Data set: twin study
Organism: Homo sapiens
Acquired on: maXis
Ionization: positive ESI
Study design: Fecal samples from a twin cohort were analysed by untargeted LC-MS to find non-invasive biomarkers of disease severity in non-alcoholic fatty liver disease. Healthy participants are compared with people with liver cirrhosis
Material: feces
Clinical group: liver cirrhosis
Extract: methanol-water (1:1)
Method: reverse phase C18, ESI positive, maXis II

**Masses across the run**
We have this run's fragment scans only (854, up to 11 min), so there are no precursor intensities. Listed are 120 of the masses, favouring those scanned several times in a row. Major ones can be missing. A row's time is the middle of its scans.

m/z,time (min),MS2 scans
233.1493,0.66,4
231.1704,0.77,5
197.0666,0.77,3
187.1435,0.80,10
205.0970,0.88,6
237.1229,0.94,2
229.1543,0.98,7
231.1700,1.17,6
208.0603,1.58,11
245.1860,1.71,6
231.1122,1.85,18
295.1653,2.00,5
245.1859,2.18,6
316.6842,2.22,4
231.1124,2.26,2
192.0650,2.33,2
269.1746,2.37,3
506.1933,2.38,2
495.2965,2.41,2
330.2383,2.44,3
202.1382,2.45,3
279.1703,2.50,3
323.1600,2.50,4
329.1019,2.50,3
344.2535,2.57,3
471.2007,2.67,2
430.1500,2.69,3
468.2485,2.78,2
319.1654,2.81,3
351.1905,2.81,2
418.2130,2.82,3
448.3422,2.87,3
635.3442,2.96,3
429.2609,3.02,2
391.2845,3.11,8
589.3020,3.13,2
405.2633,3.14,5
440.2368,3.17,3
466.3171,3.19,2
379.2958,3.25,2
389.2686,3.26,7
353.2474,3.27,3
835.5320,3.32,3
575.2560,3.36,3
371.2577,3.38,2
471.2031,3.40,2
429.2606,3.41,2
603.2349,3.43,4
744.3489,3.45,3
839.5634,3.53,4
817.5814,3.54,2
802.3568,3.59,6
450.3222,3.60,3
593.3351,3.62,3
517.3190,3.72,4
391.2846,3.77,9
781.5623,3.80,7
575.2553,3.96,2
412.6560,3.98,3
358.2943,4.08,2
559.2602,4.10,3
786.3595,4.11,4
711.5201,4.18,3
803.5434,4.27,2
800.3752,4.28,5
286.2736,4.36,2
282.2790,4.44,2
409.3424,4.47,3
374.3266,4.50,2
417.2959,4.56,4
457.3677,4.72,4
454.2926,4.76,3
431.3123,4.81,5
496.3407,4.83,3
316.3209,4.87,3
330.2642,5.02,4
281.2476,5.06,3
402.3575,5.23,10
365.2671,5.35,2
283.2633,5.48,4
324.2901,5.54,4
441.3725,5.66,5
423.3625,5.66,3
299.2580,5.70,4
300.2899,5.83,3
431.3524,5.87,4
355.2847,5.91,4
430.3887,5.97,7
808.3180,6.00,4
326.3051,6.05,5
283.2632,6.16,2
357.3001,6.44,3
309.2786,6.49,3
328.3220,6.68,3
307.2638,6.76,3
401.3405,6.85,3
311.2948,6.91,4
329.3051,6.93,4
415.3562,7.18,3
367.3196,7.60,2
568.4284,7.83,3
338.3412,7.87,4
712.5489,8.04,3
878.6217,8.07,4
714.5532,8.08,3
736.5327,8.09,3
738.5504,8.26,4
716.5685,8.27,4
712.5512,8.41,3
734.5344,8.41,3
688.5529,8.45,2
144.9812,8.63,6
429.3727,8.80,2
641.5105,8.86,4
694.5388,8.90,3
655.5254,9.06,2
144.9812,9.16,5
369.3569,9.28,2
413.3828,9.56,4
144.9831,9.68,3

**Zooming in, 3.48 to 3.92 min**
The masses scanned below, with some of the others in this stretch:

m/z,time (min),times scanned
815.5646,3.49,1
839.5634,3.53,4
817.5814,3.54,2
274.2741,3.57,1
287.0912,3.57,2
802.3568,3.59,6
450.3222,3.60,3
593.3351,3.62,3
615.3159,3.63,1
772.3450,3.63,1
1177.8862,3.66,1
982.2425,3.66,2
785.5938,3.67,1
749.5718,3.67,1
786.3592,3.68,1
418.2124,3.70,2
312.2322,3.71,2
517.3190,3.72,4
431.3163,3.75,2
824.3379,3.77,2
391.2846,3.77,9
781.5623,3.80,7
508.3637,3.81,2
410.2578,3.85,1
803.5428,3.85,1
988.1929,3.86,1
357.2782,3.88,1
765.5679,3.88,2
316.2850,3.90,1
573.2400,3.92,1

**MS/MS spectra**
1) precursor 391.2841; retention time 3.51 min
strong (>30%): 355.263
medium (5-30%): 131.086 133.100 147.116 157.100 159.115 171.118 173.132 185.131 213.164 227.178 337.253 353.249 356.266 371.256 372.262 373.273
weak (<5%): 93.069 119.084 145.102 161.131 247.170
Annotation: Composition C24H39O4+; not identified further. This scan alone may not settle the call.

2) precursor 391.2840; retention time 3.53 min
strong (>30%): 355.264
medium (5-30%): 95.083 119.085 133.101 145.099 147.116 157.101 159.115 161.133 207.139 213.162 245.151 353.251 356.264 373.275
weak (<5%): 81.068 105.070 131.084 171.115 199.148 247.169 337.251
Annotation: Composition C24H39O4+; not identified further. This scan alone may not settle the call.

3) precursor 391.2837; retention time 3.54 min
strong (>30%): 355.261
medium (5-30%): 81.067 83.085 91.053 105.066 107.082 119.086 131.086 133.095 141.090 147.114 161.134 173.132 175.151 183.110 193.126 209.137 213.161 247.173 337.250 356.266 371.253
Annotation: Composition C24H39O4+; not identified further. Confidence 1.00. Class: Steroids and steroid derivatives.
Annotated peaks:
m/z 83.085 C6H11+
m/z 91.053 C7H7+
m/z 119.086 C9H11+
m/z 131.086 C10H11+
m/z 141.090 C8H13O2+
m/z 173.132 C13H17+
m/z 355.261 C24H35O2+ (loss of 2 H2O)

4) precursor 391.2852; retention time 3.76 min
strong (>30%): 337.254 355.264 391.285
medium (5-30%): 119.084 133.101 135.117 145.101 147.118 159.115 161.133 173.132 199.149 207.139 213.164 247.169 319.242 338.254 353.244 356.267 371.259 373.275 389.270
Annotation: Precursor loses 2 H2O to 355.264. Fragments with one fitting formula: 145.101 C11H13+, 135.117 C10H15+, 133.101 C10H13+. No formula scored well. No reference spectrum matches.

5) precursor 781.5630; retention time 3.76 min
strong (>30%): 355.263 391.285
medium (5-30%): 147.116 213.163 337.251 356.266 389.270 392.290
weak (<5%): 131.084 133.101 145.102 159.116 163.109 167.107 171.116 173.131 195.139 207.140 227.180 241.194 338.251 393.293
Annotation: Composition C48H77O8+; not identified further.

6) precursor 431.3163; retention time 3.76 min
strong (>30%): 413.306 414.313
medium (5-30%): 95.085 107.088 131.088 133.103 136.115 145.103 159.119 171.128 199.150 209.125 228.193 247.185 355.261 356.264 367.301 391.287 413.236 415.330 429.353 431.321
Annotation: Ion formula probably C27H43O4+. This scan alone may not settle the call.

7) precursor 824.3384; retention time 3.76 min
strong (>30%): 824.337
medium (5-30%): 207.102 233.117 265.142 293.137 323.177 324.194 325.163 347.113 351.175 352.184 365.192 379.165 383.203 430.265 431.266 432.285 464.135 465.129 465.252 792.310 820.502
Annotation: Precursor loses CH4O to 792.310. No formula scored well. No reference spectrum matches.

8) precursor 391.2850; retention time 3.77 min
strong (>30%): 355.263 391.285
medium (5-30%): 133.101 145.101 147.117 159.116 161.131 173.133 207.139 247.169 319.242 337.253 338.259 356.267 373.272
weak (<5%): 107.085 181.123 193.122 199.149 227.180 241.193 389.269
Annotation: Composition C24H39O4+; not identified further.

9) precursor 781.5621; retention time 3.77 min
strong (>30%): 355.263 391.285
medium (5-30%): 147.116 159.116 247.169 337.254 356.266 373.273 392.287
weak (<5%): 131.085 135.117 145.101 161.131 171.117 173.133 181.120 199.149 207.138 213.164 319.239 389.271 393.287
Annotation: Composition C48H77O8+; not identified further. This scan alone may not settle the call.

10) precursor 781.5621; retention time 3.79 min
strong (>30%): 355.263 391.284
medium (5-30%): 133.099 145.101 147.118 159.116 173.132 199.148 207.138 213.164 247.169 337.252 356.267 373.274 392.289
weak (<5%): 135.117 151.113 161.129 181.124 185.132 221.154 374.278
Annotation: Composition C48H77O8+; not identified further.

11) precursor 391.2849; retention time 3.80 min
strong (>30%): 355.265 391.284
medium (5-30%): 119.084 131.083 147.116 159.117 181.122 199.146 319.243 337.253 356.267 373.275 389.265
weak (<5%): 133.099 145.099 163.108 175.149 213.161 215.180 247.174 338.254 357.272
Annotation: Composition C24H39O4+; not identified further. This scan alone may not settle the call.

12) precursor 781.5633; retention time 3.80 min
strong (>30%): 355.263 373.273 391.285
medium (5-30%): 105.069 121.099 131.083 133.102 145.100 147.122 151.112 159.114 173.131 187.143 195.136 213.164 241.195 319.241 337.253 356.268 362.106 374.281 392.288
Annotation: Composition C48H77O8+; not identified further.

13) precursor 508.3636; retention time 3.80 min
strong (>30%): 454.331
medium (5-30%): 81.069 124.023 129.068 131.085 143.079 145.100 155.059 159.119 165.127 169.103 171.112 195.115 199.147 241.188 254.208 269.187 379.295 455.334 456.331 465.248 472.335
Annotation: Ion formula probably C29H50NO6+. This scan alone may not settle the call.

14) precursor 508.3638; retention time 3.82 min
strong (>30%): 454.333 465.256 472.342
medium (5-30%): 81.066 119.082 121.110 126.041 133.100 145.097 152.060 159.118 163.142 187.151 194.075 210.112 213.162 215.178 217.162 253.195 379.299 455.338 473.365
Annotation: Ion formula probably C29H50NO6+.

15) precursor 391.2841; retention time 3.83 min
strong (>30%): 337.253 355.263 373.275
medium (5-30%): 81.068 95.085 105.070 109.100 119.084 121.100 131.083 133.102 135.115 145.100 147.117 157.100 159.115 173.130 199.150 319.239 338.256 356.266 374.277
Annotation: Composition C24H39O4+; not identified further. This scan alone may not settle the call.

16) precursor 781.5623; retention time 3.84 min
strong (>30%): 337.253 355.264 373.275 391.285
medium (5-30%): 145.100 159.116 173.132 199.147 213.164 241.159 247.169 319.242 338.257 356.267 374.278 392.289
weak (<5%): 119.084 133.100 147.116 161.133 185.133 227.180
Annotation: Composition C48H77O8+; not identified further. This scan alone may not settle the call.

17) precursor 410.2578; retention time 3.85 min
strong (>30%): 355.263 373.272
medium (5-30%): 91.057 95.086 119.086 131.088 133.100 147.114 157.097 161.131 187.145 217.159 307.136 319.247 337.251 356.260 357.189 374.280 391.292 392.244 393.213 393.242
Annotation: Precursor loses HCl to 374.280. Fragments with one fitting formula: 133.100 C10H13+, 119.086 C9H11+. No formula scored well. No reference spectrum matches.

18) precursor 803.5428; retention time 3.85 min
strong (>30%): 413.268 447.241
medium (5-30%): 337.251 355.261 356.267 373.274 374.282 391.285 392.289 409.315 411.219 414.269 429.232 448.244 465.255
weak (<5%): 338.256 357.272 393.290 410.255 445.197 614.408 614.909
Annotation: Composition C48H76NaO8+; not identified further. Confidence 0.98.
Annotated peaks:
m/z 337.251 C24H33O+
m/z 355.261 C24H35O2+
m/z 409.315 C21H45O7+
m/z 413.268 C26H37O4+

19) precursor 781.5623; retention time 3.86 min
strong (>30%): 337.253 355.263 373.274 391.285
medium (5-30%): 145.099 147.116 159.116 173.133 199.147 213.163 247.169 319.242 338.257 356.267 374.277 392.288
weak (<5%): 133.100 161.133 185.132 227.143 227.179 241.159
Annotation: Composition C48H77O8+; not identified further. This scan alone may not settle the call.

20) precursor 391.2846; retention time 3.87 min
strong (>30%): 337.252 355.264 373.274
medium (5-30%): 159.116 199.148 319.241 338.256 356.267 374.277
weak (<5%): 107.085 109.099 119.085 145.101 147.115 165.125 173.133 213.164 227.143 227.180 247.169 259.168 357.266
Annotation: Composition C24H39O4+; not identified further. This scan alone may not settle the call.

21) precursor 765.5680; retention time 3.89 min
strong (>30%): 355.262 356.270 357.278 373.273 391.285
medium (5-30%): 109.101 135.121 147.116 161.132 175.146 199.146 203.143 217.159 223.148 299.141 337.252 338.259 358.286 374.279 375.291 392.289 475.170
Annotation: Ion C48H77O7+, likely [M+H]+ of C48H76O7; structure open. Confidence 0.72.
Candidates, with the chance of each:
CC(CCC(=O)OC1CCC2(C)C(C1)CC(O)C1C2CCC2(C)C(C(C)CCC(=O)O)CCC12)C1CCC2C3C(=O)CC4CC(O)CCC4(C)C3CCC12C as [M+H]+: 26%
CC(CCC(=O)O)C1CCC2C3C(O)CC4CC(OC(=O)CCC(C)C5CCC6C7C(O)CC8CC(O)CCC8(C)C7CC(O)C56C)CCC4(C)C3CCC12C as [M+H-H2O]+: 9%
CC(CCC(=O)OC1CCC2(C)C(CCC3C2CC(O)C2(C)C(C(C)CCC(=O)O)CCC32)C1)C1CCC2C3CCC4CC(O)CCC4(C)C3CC(=O)C12C as [M+H]+: 4%
CC(CCC(=O)O)C1CCC2C3C(O)CC4CC(OC(=O)CCC(C)C5CCC6C7CCC8CC(O)CCC8(C)C7CC(=O)C56C)CCC4(C)C3CCC12C as [M+H]+ (in silico): 3%
something else: 58%
Annotated peaks:
m/z 109.101 C8H13+
m/z 147.116 C11H15+
m/z 161.132 C12H17+
m/z 175.146 C13H19+
m/z 299.141 C22H19O+
m/z 337.252 C24H33O+
m/z 338.259 C24H34O+•
m/z 355.262 C24H35O2+
m/z 356.270 C24H36O2+•
m/z 357.278 C24H37O2+
m/z 358.286 C24H38O2+•
m/z 373.273 C24H37O3+

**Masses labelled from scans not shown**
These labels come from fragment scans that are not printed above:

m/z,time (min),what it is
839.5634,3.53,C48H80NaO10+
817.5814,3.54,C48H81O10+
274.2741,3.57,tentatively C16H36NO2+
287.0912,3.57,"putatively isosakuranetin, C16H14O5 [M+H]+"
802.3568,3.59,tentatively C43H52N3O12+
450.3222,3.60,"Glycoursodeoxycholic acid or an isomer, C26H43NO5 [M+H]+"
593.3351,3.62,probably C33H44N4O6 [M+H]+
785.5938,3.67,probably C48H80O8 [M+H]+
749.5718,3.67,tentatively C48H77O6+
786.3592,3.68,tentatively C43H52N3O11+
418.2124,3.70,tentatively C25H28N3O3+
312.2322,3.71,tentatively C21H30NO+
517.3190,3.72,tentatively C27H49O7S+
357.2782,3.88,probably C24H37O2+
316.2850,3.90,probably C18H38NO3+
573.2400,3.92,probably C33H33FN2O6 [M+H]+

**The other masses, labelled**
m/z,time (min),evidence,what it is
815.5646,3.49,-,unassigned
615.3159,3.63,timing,probably [M+Na]+ of the molecule that gives 593.3351 (C33H44N4O6)
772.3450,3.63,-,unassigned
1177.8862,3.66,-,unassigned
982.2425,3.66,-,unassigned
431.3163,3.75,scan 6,tentatively C27H43O4+
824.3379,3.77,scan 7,unassigned
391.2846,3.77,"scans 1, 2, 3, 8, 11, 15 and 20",probably C24H39O4+
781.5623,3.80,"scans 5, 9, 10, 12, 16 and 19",probably C48H77O8+
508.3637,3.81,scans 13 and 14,tentatively C29H50NO6+
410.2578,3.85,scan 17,unassigned
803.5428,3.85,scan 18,C48H76NaO8+
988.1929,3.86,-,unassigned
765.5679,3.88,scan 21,probably C48H76O7 [M+H]+

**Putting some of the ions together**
- At 3.62 min, 2 masses probably come from one molecule, C33H44N4O6: 593.3351 [M+H]+ and 615.3159 [M+Na]+.